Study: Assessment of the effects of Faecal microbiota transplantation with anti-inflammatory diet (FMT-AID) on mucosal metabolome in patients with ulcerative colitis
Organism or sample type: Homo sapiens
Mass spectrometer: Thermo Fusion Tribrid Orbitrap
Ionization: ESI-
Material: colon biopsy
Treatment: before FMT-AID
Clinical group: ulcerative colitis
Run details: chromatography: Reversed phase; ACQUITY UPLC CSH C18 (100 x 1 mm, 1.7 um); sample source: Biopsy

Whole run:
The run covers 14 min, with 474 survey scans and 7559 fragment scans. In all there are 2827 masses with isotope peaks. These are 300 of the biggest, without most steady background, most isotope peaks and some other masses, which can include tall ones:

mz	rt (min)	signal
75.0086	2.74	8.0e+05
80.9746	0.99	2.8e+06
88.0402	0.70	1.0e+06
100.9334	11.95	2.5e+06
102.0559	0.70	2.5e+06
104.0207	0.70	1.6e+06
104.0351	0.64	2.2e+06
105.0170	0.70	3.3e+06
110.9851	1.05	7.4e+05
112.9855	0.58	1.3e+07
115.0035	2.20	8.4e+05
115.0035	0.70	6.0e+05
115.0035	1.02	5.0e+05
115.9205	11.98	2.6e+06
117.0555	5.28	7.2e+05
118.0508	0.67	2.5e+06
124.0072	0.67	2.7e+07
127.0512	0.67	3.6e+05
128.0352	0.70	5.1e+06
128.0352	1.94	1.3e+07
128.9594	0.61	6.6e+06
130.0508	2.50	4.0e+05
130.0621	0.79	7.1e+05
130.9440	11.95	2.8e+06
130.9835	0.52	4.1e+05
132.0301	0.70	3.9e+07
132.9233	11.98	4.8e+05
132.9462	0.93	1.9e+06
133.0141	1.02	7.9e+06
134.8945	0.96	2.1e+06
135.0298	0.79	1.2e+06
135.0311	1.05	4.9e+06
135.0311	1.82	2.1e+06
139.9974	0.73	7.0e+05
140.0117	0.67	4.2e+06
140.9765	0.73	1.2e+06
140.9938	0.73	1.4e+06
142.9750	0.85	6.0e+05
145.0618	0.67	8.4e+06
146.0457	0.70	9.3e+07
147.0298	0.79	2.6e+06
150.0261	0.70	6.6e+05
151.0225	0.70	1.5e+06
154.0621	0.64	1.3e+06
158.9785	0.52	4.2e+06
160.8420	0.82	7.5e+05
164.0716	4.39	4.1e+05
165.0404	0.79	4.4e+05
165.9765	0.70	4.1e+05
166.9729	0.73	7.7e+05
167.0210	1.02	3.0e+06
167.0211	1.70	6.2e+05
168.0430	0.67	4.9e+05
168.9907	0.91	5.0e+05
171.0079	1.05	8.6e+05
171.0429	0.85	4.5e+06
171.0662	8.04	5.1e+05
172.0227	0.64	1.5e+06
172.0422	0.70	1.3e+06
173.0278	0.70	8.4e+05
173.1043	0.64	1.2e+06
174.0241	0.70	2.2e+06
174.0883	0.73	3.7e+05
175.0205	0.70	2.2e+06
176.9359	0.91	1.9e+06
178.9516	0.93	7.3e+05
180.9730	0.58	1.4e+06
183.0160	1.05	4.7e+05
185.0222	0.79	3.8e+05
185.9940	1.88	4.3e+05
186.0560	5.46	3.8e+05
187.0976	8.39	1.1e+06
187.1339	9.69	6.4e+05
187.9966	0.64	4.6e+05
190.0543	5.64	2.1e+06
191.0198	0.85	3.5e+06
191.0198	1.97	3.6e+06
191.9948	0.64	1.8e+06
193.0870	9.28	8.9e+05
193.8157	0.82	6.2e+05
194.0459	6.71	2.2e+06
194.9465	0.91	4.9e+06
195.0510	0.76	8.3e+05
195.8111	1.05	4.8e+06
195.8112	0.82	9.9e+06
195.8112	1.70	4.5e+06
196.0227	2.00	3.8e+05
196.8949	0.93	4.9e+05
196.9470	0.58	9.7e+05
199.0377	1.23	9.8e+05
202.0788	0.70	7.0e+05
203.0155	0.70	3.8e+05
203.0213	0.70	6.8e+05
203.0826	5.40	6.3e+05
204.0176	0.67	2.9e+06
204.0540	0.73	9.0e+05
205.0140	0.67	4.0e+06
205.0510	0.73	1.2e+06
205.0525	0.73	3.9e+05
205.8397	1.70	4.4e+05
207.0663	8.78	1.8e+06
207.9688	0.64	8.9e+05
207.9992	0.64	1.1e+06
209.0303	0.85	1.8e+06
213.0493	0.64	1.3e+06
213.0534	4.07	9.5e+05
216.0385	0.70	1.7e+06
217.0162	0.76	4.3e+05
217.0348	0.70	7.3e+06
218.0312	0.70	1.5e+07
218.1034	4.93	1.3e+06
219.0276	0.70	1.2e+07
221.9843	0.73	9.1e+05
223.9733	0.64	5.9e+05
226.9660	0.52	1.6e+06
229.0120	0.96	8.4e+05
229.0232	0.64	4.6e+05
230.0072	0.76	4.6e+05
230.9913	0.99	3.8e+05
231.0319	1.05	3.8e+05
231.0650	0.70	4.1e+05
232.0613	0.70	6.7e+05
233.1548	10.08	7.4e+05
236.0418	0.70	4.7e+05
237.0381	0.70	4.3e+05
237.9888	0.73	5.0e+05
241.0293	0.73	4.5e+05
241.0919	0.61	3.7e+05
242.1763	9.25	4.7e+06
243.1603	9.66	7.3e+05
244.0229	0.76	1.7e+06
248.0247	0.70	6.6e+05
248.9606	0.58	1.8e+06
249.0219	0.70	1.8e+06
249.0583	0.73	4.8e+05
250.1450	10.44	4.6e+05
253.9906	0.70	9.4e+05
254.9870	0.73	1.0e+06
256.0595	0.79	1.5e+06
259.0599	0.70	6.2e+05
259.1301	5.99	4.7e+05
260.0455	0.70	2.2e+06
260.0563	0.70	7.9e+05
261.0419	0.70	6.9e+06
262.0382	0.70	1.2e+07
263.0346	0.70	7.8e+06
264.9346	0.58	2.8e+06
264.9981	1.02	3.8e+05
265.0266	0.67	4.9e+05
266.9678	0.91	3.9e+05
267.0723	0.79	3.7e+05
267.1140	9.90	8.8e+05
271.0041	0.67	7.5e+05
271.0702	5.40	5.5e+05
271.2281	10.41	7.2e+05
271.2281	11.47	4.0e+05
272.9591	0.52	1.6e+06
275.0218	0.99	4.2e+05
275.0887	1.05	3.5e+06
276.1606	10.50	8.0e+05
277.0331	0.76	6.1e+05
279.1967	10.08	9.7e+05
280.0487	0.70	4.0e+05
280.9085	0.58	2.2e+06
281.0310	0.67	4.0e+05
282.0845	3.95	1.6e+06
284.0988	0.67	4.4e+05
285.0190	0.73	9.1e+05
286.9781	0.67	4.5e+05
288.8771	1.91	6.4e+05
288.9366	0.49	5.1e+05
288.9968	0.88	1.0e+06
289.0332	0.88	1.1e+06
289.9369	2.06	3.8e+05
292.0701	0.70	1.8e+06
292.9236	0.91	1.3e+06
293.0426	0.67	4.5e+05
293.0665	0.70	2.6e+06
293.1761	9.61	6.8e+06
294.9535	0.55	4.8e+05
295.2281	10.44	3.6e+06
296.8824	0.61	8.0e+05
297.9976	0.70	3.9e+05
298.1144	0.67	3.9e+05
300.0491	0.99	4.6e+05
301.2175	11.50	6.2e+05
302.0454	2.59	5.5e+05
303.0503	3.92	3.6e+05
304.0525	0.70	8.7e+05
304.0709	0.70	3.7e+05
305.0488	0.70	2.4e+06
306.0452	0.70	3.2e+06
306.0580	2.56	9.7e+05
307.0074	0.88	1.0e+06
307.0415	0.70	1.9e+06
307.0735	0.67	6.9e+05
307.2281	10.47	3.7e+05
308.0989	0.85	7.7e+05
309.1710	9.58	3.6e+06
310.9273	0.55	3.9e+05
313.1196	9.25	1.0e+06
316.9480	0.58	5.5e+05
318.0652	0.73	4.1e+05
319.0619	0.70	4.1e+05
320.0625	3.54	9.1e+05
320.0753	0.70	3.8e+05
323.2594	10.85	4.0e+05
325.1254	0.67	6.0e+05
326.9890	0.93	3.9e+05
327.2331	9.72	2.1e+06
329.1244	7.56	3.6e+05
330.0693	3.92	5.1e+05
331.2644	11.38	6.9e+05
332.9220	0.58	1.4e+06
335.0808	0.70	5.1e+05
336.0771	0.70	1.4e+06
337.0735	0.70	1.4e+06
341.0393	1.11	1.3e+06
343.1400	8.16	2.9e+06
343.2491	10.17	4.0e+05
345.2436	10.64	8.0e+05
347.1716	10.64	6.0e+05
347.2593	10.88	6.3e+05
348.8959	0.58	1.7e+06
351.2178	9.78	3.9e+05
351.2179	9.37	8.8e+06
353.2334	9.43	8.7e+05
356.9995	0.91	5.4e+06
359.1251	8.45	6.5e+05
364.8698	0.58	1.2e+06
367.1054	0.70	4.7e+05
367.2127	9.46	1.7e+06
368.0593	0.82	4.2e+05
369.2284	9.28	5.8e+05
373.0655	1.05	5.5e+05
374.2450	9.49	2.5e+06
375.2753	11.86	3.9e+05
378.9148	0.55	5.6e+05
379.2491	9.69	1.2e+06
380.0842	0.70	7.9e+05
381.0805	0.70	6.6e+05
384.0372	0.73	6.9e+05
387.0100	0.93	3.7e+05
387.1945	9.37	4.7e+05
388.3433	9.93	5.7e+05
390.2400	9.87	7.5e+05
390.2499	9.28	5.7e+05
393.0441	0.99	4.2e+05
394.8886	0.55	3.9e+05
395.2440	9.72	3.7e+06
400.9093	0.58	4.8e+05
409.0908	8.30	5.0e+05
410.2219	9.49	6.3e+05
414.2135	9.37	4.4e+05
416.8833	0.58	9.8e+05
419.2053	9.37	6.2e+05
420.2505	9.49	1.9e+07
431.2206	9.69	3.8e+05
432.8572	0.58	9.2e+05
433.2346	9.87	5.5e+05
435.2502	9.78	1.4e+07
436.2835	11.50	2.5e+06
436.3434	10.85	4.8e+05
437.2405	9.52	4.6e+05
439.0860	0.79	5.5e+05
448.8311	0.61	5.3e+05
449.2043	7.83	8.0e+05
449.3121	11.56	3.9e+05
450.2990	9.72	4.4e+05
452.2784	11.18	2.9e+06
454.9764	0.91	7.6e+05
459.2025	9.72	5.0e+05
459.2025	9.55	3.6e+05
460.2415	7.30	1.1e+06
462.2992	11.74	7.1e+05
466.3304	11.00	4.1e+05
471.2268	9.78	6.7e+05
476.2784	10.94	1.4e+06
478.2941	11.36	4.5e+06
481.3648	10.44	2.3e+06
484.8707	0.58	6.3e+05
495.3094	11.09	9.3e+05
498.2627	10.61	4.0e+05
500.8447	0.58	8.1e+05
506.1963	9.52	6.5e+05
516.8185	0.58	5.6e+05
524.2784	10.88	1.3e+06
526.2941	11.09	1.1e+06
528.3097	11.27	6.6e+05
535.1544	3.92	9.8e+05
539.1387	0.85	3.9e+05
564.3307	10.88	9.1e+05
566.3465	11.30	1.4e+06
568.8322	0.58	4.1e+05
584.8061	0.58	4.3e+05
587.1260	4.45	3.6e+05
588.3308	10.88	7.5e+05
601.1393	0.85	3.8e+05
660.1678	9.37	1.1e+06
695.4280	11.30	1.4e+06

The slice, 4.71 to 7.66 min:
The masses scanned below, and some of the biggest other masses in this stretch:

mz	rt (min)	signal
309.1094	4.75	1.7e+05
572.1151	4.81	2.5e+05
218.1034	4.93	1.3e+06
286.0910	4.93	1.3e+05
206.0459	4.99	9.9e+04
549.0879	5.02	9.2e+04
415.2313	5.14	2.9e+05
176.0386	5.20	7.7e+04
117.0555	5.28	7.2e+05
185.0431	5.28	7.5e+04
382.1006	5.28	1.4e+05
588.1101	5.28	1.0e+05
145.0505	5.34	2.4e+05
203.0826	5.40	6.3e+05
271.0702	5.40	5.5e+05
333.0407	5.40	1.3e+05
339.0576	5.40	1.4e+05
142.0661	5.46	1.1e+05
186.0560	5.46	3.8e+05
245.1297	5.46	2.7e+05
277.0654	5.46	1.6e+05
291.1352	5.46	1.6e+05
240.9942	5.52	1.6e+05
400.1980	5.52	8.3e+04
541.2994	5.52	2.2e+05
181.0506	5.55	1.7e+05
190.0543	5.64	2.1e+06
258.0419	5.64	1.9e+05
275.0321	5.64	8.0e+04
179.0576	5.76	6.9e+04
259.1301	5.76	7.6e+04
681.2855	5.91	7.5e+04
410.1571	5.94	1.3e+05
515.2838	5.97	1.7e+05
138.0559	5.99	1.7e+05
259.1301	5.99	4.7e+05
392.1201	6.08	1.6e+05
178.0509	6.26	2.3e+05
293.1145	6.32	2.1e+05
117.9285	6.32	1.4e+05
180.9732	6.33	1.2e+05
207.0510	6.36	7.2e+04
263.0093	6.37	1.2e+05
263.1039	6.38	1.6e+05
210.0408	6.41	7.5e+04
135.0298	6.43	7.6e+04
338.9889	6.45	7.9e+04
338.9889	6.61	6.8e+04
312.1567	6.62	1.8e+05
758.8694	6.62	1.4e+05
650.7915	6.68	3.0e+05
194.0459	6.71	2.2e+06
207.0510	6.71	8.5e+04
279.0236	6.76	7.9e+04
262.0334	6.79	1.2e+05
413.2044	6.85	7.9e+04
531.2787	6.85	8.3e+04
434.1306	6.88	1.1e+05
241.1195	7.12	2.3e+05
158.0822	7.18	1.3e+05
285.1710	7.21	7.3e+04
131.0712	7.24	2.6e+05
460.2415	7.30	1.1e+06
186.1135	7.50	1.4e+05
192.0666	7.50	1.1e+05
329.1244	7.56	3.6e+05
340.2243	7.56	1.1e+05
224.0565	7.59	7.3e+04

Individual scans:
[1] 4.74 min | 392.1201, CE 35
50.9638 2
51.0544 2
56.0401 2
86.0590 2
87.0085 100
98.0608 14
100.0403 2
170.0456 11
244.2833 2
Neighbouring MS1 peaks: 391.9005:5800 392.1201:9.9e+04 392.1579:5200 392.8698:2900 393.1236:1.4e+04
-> Likely formula C15H23NO11 ([M-H]-, ion C15H22NO11-). (p = 0.92). Likely class: Organooxygen compounds.
Fragment ions:
  87.0085 = C3H3O3-
  98.0608 = C5H8NO-
  170.0456 = C7H8NO4-
Candidates for C15H23NO11 [M-H]-, with the chance of each:
  CC(=O)NC1C(O)CC(O)(C(=O)O)OC1C(O)C(COC(C)=O)OC(C)=O 18%
  CC(=O)NC1C(O)CC(O)(C(=O)O)OC1C(OC(C)=O)C(O)COC(C)=O 12%
  CC(=O)NC(C(O)CC(=O)C(=O)O)C(O)C(OC(C)=O)C(O)COC(C)=O 3%
  other 67%

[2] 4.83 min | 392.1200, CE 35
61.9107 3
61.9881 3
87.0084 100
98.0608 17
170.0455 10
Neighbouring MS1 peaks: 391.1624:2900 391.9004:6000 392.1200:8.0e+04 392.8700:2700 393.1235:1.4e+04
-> Likely formula C15H23NO11 ([M-H]-, ion C15H22NO11-). (p = 0.92). Likely class: Organooxygen compounds.
Fragment ions:
  87.0084 = C3H3O3-
  98.0608 = C5H8NO-
  170.0455 = C7H8NO4-
Candidates for C15H23NO11 [M-H]-, with the chance of each:
  CC(=O)NC1C(O)CC(O)(C(=O)O)OC1C(O)C(COC(C)=O)OC(C)=O 18%
  CC(=O)NC1C(O)CC(O)(C(=O)O)OC1C(OC(C)=O)C(O)COC(C)=O 12%
  CC(=O)NC(C(O)CC(=O)C(=O)O)C(O)C(OC(C)=O)C(O)COC(C)=O 3%
  other 67%

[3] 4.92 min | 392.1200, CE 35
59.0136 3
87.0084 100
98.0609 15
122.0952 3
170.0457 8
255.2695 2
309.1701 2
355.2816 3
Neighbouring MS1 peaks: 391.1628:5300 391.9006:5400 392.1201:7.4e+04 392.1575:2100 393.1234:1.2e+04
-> Likely formula C15H23NO11 ([M-H]-, ion C15H22NO11-). (p = 0.92). Likely class: Organooxygen compounds.
Fragment ions:
  87.0084 = C3H3O3-
  98.0609 = C5H8NO-
  170.0457 = C7H8NO4-
Candidates for C15H23NO11 [M-H]-, with the chance of each:
  CC(=O)NC1C(O)CC(O)(C(=O)O)OC1C(O)C(COC(C)=O)OC(C)=O 18%
  CC(=O)NC1C(O)CC(O)(C(=O)O)OC1C(OC(C)=O)C(O)COC(C)=O 12%
  CC(=O)NC(C(O)CC(=O)C(=O)O)C(O)C(OC(C)=O)C(O)COC(C)=O 3%
  other 67%

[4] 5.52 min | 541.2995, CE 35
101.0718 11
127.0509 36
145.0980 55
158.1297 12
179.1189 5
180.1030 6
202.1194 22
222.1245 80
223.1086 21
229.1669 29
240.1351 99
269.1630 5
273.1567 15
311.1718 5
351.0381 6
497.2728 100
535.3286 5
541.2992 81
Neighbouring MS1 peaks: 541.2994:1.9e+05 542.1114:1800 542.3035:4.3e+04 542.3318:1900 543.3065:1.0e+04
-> Likely formula C24H42N6O8 ([M-H]-, ion C24H41N6O8-). (p = 0.99). Likely class: Polypeptides.
Fragment ions:
  101.0718 = C4H9N2O-
  127.0509 = C5H7N2O2-
  145.0980 = C6H13N2O2-
  158.1297 = C7H16N3O-
  179.1189 = C10H15N2O-
  180.1030 = C10H14NO2-
  202.1194 = C8H16N3O3-
  222.1245 = C11H16N3O2-
  223.1086 = C11H15N2O3-
  229.1669 = C10H21N4O2-
  240.1351 = C11H18N3O3-
  273.1567 = C11H21N4O4-
  311.1718 = C14H23N4O4-
  497.2728 = C22H37N6O7- loss of C2H4O
  541.2992 = C24H41N6O8- precursor

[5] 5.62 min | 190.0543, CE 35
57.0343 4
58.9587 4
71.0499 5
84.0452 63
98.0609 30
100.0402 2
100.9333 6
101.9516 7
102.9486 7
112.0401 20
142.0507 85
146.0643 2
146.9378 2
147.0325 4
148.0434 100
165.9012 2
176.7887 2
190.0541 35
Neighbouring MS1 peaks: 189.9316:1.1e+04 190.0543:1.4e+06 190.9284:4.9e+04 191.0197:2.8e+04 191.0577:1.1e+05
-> [M-H]- of N-acetyl-dl-methionine (C7H13NO3S); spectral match. CSCCC(N=C(C)O)C(=O)O A positional isomer or stereoisomer could give the same spectrum.
Fragment ions:
  57.0343 = C3H5O- loss of C4H7NO2S
  84.0452 = C4H6NO- loss of C3H6O2S
  98.0609 = C5H8NO- loss of C2H4O2S
  100.0402 = C4H6NO2- loss of C3H6OS
  112.0401 = C5H6NO2- loss of C2H6OS
  142.0507 = C6H8NO3- loss of CH4S
  148.0434 = C5H10NO2S- loss of C2H2O
  190.0541 = C7H12NO3S- precursor

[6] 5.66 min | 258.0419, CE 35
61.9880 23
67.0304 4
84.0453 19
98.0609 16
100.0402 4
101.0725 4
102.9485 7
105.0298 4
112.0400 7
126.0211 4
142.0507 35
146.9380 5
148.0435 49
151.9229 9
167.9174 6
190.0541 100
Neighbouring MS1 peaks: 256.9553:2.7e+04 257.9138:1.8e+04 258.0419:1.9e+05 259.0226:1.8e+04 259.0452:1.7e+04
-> Comes out with scan 5, and together they fit one molecule, C7H13NO3S, as [M-H]- there and [M-H+HCOONa]- here. So this ion is probably C8H13NNaO5S-.
Fragment ions:
  84.0453 = C4H6NO- loss of C4H7NaO4S
  98.0609 = C5H8NO- loss of C3H5NaO4S
  100.0402 = C4H6NO2- loss of C4H7NaO3S
  112.0400 = C5H6NO2- loss of C3H7NaO3S
  142.0507 = C6H8NO3- loss of C2H5NaO2S
  148.0435 = C5H10NO2S- loss of C3H3NaO3
  190.0541 = C7H12NO3S- loss of CHNaO2

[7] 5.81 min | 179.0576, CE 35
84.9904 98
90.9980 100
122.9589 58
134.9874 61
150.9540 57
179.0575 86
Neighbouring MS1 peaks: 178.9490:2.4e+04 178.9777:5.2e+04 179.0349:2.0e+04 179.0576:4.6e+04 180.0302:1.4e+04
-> Tentative composition C7H7N4O2-. Some main peaks are unassigned, so the spectrum may be mixed. The spectrum may be mixed.

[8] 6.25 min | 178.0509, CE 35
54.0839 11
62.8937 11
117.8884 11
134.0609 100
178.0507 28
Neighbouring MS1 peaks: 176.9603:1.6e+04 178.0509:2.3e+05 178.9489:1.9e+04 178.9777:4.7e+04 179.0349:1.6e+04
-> Likely formula C9H9NO3 ([M-H]-, ion C9H8NO3-). (p = 0.92).
Fragment ions:
  134.0609 = C8H8NO- loss of CO2
  178.0507 = C9H8NO3- precursor
Candidates for C9H9NO3 [M-H]-, with the chance of each:
  4-Acetamidobenzoic acid, CC(=O)Nc1ccc(C(=O)O)cc1 27%
  Hippuric acid, O=C(O)CNC(=O)c1ccccc1 4%
  other 69%

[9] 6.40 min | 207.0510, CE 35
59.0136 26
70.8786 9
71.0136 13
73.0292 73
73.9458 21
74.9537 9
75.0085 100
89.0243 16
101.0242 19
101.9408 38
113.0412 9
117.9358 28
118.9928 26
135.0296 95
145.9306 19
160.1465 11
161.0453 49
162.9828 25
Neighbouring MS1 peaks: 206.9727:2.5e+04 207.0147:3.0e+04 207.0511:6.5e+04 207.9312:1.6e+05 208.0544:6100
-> Composition C7H11O7-; not identified further. (p = 0.99).
Fragment ions:
  59.0136 = C2H3O2- loss of C5H8O5
  71.0136 = C3H3O2- loss of C4H8O5
  73.0292 = C3H5O2- loss of C4H6O5
  75.0085 = C2H3O3- loss of C5H8O4
  89.0243 = C3H5O3- loss of C4H6O4
  101.0242 = C4H5O3- loss of C3H6O4
  135.0296 = C4H7O5- loss of C3H4O2
  161.0453 = C6H9O5- loss of CH2O2

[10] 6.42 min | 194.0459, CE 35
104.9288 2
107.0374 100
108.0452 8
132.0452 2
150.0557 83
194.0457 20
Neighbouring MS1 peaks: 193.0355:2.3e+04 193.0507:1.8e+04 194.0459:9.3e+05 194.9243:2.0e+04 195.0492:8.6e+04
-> C9H9NO4, seen as [M-H]-; assigned to N-Acetyl Mesalazine, CC(=O)Nc1ccc(O)c(C(=O)O)c1. (p = 0.96). Likely class: Benzene and substituted derivatives.
Fragment ions:
  107.0374 = C6H5NO-•
  108.0452 = C6H6NO- loss of C3H2O3
  150.0557 = C8H8NO2- loss of CO2
  194.0457 = C9H8NO4- precursor
Candidates for C9H9NO4 [M-H]-, with the chance of each:
  N-Acetyl Mesalazine, CC(=O)Nc1ccc(O)c(C(=O)O)c1 96%
  other 4%

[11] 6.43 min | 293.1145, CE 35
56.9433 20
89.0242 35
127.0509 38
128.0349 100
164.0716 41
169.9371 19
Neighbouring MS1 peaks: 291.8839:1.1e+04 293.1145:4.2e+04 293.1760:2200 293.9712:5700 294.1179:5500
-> Composition C14H17N2O5-; not identified further. (p = 1.00). Likely class: Carboxylic acids and derivatives.
Fragment ions:
  89.0242 = C3H5O3-
  127.0509 = C5H7N2O2- loss of C9H10O3
  128.0349 = C5H6NO3- loss of C9H11NO2
  164.0716 = C9H10NO2- loss of C5H7NO3

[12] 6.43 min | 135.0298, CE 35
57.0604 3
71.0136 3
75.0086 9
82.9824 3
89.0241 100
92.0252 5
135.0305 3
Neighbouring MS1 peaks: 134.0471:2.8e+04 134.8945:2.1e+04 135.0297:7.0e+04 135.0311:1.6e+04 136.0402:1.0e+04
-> Composition C4H7O5-; not identified further. (p = 1.00).
Fragment ions:
  75.0086 = C2H3O3- loss of C2H4O2
  89.0241 = C3H5O3- loss of CH2O2
  135.0305 = C4H7O5- precursor

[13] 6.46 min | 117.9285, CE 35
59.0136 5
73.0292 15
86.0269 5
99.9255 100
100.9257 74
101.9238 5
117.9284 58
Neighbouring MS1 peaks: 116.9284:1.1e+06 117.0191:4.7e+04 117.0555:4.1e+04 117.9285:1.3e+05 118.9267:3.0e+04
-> Likely inorganic or metal-containing ion. (p = 0.80)

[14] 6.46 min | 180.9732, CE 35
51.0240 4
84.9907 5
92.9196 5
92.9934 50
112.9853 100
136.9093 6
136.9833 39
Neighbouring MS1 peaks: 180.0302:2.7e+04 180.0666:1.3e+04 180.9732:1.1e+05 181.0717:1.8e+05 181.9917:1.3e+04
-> [M-H+HCOONa]- of C2HF3O2; best candidate, uncertain: Trifluoroacetic acid, O=C(O)C(F)(F)F. This ion alone may not settle the call. (p = 0.69) The spectrum may be mixed.
Fragment ions:
  84.9907 = CF3O- loss of C2HNaO3
  112.9853 = C2F3O2- loss of CHNaO2
  136.9833 = C2HF3NaO2- loss of CO2

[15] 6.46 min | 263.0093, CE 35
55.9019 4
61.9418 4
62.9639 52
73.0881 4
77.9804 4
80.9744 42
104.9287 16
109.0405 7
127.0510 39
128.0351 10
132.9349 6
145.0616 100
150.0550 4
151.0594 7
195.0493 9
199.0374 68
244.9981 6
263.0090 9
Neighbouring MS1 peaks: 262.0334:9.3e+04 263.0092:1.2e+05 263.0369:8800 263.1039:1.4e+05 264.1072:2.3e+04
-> Tentative composition C5H13O8P2-. A better scan would help confirm this. The spectrum may be mixed.

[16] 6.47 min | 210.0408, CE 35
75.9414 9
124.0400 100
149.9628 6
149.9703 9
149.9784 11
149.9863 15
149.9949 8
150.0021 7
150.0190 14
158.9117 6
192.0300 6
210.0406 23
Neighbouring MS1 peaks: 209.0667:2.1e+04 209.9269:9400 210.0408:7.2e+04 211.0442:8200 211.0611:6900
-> Composition C9H8NO5-; not identified further. (p = 1.00). Likely class: Benzene and substituted derivatives.
Fragment ions:
  124.0400 = C6H6NO2- loss of C3H2O3
  150.0190 = C7H4NO3- loss of C2H4O2
  192.0300 = C9H6NO4- loss of H2O
  210.0406 = C9H8NO5- precursor

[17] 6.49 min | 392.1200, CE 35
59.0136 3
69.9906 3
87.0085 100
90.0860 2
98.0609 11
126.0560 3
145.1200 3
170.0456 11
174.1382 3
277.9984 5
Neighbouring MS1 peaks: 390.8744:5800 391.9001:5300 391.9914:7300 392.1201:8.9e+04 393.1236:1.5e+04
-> Likely formula C15H23NO11 ([M-H]-, ion C15H22NO11-). (p = 0.91). Likely class: Organooxygen compounds.
Fragment ions:
  87.0085 = C3H3O3-
  98.0609 = C5H8NO-
  170.0456 = C7H8NO4-
Candidates for C15H23NO11 [M-H]-, with the chance of each:
  CC(=O)NC1C(O)CC(O)(C(=O)O)OC1C(O)C(COC(C)=O)OC(C)=O 18%
  CC(=O)NC1C(O)CC(O)(C(=O)O)OC1C(OC(C)=O)C(O)COC(C)=O 12%
  CC(=O)NC(C(O)CC(=O)C(=O)O)C(O)C(OC(C)=O)C(O)COC(C)=O 3%
  other 67%

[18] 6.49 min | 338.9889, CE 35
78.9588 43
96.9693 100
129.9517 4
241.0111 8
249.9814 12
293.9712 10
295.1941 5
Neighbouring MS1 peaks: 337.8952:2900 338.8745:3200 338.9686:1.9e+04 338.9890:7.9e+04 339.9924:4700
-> Likely formula C6H14O12P2 ([M-H]-, ion C6H13O12P2-). (p = 0.98). Likely class: Organooxygen compounds.
Fragment ions:
  78.9588 = O3P-
  96.9693 = H2O4P-
  241.0111 = C6H10O8P- loss of H3PO4

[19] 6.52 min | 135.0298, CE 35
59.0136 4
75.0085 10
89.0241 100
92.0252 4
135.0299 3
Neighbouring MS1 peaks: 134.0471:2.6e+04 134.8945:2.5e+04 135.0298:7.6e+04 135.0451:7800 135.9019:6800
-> Composition C4H7O5-; not identified further. (p = 1.00).
Fragment ions:
  59.0136 = C2H3O2- loss of C2H4O3
  75.0085 = C2H3O3- loss of C2H4O2
  89.0241 = C3H5O3- loss of CH2O2
  135.0299 = C4H7O5- precursor

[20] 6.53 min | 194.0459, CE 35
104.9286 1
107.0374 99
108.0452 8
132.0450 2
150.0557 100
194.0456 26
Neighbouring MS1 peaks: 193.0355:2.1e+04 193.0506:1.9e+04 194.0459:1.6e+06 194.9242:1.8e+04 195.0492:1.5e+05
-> Composition C9H8NO4-; not identified further. (p = 1.00).
Fragment ions:
  107.0374 = C6H5NO-•
  108.0452 = C6H6NO- loss of C3H2O3
  150.0557 = C8H8NO2- loss of CO2
  194.0456 = C9H8NO4- precursor

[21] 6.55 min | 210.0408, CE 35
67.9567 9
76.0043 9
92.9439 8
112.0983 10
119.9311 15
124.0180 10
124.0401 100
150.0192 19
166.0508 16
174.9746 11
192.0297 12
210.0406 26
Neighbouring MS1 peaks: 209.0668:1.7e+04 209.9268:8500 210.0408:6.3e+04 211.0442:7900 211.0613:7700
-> Composition C9H8NO5-; not identified further. (p = 1.00). Likely class: Benzene and substituted derivatives.
Fragment ions:
  76.0043 = CH2NO3- loss of C8H6O2
  124.0401 = C6H6NO2- loss of C3H2O3
  150.0192 = C7H4NO3- loss of C2H4O2
  166.0508 = C8H8NO3- loss of CO2
  192.0297 = C9H6NO4- loss of H2O
  210.0406 = C9H8NO5- precursor

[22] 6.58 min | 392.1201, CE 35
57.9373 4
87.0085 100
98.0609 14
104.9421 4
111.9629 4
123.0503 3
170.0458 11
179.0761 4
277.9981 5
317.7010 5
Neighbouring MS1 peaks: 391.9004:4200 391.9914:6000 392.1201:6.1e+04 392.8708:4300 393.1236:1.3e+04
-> Likely formula C15H23NO11 ([M-H]-, ion C15H22NO11-). (p = 0.90).
Fragment ions:
  87.0085 = C3H3O3-
  98.0609 = C5H8NO-
  170.0458 = C7H8NO4-
Candidates for C15H23NO11 [M-H]-, with the chance of each:
  CC(=O)NC1C(O)CC(O)(C(=O)O)OC1C(O)C(COC(C)=O)OC(C)=O 18%
  CC(=O)NC1C(O)CC(O)(C(=O)O)OC1C(OC(C)=O)C(O)COC(C)=O 12%
  CC(=O)NC(C(O)CC(=O)C(=O)O)C(O)C(OC(C)=O)C(O)COC(C)=O 3%
  other 67%

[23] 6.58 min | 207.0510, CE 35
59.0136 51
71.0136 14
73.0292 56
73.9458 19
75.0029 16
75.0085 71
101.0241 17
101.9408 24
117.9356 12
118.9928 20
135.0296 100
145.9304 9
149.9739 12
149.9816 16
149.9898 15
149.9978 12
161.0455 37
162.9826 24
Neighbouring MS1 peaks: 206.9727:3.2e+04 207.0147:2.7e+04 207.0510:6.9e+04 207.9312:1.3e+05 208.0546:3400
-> Composition C7H11O7-; not identified further. (p = 0.99).
Fragment ions:
  59.0136 = C2H3O2- loss of C5H8O5
  71.0136 = C3H3O2- loss of C4H8O5
  73.0292 = C3H5O2- loss of C4H6O5
  75.0085 = C2H3O3- loss of C5H8O4
  101.0241 = C4H5O3- loss of C3H6O4
  135.0296 = C4H7O5- loss of C3H4O2
  161.0455 = C6H9O5- loss of CH2O2

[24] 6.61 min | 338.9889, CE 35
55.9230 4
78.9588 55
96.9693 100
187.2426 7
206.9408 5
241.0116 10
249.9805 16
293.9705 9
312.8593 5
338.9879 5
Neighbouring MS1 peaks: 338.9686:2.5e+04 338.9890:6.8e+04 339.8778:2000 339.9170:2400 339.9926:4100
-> Likely formula C6H14O12P2 ([M-H]-, ion C6H13O12P2-). (p = 0.97).
Fragment ions:
  78.9588 = O3P-
  96.9693 = H2O4P-
  241.0116 = C6H10O8P- loss of H3PO4
  338.9879 = C6H13O12P2- precursor

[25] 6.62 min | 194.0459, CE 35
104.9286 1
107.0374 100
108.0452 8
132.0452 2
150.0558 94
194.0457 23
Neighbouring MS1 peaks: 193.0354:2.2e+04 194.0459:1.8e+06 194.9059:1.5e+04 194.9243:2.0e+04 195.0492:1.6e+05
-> Composition C9H8NO4-; not identified further. (p = 1.00). Likely class: Benzene and substituted derivatives.
Fragment ions:
  107.0374 = C6H5NO-•
  108.0452 = C6H6NO- loss of C3H2O3
  150.0558 = C8H8NO2- loss of CO2
  194.0457 = C9H8NO4- precursor

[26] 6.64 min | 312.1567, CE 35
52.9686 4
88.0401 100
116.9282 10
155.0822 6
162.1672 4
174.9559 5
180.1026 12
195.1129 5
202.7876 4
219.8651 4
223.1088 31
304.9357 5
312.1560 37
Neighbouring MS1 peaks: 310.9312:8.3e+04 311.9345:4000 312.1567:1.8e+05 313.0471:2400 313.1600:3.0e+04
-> Composition C14H22N3O5-; not identified further. (p = 0.99).
Fragment ions:
  88.0401 = C3H6NO2-
  155.0822 = C7H11N2O2- loss of C7H11NO3
  180.1026 = C10H14NO2- loss of C4H8N2O3
  195.1129 = C10H15N2O2- loss of C4H7NO3
  223.1088 = C11H15N2O3- loss of C3H7NO2
  312.1560 = C14H22N3O5- precursor

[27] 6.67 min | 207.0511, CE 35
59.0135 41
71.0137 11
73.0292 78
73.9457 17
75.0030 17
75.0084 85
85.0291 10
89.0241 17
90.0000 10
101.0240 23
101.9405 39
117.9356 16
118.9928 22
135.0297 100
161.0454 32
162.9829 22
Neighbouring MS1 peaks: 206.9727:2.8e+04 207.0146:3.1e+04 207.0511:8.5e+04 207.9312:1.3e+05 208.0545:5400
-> Composition C7H11O7-; not identified further. (p = 0.99).
Fragment ions:
  59.0135 = C2H3O2- loss of C5H8O5
  71.0137 = C3H3O2- loss of C4H8O5
  73.0292 = C3H5O2- loss of C4H6O5
  75.0084 = C2H3O3- loss of C5H8O4
  85.0291 = C4H5O2- loss of C3H6O5
  89.0241 = C3H5O3- loss of C4H6O4
  101.0240 = C4H5O3- loss of C3H6O4
  135.0297 = C4H7O5- loss of C3H4O2
  161.0454 = C6H9O5- loss of CH2O2

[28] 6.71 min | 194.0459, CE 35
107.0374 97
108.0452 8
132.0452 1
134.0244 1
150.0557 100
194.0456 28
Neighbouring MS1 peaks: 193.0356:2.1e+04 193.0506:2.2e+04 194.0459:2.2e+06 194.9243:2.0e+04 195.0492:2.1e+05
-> Composition C9H8NO4-; not identified further. (p = 1.00). Likely class: Benzene and substituted derivatives.
Fragment ions:
  107.0374 = C6H5NO-•
  108.0452 = C6H6NO- loss of C3H2O3
  150.0557 = C8H8NO2- loss of CO2
  194.0456 = C9H8NO4- precursor

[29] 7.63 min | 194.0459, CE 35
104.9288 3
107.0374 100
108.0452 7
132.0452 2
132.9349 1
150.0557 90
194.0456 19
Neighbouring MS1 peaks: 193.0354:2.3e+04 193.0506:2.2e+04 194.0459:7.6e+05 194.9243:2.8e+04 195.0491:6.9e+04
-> Composition C9H8NO4-; not identified further. (p = 1.00). Likely class: Benzene and substituted derivatives.
Fragment ions:
  107.0374 = C6H5NO-•
  108.0452 = C6H6NO- loss of C3H2O3
  150.0557 = C8H8NO2- loss of CO2
  194.0456 = C9H8NO4- precursor

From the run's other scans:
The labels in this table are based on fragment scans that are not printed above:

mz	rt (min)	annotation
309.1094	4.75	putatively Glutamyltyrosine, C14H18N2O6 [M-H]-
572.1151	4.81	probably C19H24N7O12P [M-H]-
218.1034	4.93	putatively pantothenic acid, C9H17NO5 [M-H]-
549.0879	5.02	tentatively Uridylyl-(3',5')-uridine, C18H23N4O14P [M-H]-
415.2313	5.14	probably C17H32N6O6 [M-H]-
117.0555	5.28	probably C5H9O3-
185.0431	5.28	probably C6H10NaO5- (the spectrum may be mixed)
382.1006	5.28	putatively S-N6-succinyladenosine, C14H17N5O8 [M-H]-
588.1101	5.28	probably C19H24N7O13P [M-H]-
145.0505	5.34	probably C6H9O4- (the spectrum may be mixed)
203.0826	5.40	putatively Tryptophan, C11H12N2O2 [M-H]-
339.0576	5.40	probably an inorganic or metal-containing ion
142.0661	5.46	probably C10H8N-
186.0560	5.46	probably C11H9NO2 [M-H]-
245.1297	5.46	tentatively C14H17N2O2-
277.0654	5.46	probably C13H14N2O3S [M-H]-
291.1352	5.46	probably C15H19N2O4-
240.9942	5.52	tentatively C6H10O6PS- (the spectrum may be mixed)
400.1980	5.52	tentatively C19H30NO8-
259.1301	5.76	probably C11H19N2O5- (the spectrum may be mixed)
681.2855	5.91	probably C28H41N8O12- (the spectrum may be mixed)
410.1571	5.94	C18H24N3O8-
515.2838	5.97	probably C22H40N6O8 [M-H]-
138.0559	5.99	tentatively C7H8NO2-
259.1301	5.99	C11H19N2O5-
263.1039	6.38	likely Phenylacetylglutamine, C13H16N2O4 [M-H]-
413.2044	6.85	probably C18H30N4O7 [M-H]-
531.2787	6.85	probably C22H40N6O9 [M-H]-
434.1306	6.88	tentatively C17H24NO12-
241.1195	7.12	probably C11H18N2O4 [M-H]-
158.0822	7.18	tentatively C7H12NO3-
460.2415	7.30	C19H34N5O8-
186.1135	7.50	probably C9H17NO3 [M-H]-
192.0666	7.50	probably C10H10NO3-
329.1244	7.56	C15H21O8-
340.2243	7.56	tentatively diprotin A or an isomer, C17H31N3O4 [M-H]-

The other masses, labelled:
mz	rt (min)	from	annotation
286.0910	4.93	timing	probably [M-H+HCOONa]- of the molecule that gives 218.1034 (putatively pantothenic acid)
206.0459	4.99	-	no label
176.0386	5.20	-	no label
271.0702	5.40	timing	probably [M-H+HCOONa]- of the molecule that gives 203.0826 (putatively Tryptophan)
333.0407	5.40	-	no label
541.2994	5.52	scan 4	probably C24H42N6O8 [M-H]-
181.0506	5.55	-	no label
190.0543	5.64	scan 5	putatively N-acetyl-dl-methionine, C7H13NO3S [M-H]-
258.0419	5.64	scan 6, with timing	probably [M-H+HCOONa]- of the molecule that gives 190.0543 (putatively N-acetyl-dl-methionine)
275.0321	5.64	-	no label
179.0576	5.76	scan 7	tentatively C7H7N4O2- (the spectrum may be mixed)
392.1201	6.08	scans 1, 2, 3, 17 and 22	probably C15H23NO11 [M-H]-
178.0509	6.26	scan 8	probably C9H9NO3 [M-H]-
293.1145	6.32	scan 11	C14H17N2O5-
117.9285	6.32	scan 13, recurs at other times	probably an inorganic or metal-containing ion (perhaps background, or a peak's tail)
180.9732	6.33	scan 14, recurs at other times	tentatively Trifluoroacetic acid, C2HF3O2 [M-H+HCOONa]- (the spectrum may be mixed), usually a lab contaminant (perhaps background, or a peak's tail)
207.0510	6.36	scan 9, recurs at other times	C7H11O7- (perhaps background, or a peak's tail)
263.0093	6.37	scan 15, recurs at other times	tentatively C5H13O8P2- (the spectrum may be mixed) (perhaps background, or a peak's tail)
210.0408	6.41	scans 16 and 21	C9H8NO5-
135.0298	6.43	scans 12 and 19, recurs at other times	C4H7O5- (perhaps background, or a peak's tail)
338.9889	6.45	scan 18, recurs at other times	probably C6H14O12P2 [M-H]- (perhaps background, or a peak's tail)
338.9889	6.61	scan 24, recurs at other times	probably C6H14O12P2 [M-H]- (perhaps background, or a peak's tail)
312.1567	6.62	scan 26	C14H22N3O5-
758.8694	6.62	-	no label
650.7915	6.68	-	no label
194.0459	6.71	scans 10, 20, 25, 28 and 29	N-Acetyl Mesalazine, C9H9NO4 [M-H]-
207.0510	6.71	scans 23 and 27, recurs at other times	C7H11O7- (perhaps background, or a peak's tail)
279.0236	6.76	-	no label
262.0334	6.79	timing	probably [M-H+HCOONa]- of the molecule that gives 194.0459 (N-Acetyl Mesalazine)
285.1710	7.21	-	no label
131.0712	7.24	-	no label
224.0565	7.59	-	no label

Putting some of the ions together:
- At 4.93 min, 2 masses probably come from one molecule, putatively pantothenic acid (C9H17NO5): 218.1034 [M-H]- and 286.0910 [M-H+HCOONa]-.
- At 5.40 min, 2 masses probably come from one molecule, putatively Tryptophan (C11H12N2O2): 203.0826 [M-H]- and 271.0702 [M-H+HCOONa]-.
- At 5.64 min, 2 masses probably come from one molecule, putatively N-acetyl-dl-methionine (C7H13NO3S): 190.0543 [M-H]- and 258.0419 [M-H+HCOONa]-.
- At 6.71 min, 2 masses probably come from one molecule, N-Acetyl Mesalazine (C9H9NO4): 194.0459 [M-H]- and 262.0334 [M-H+HCOONa]-.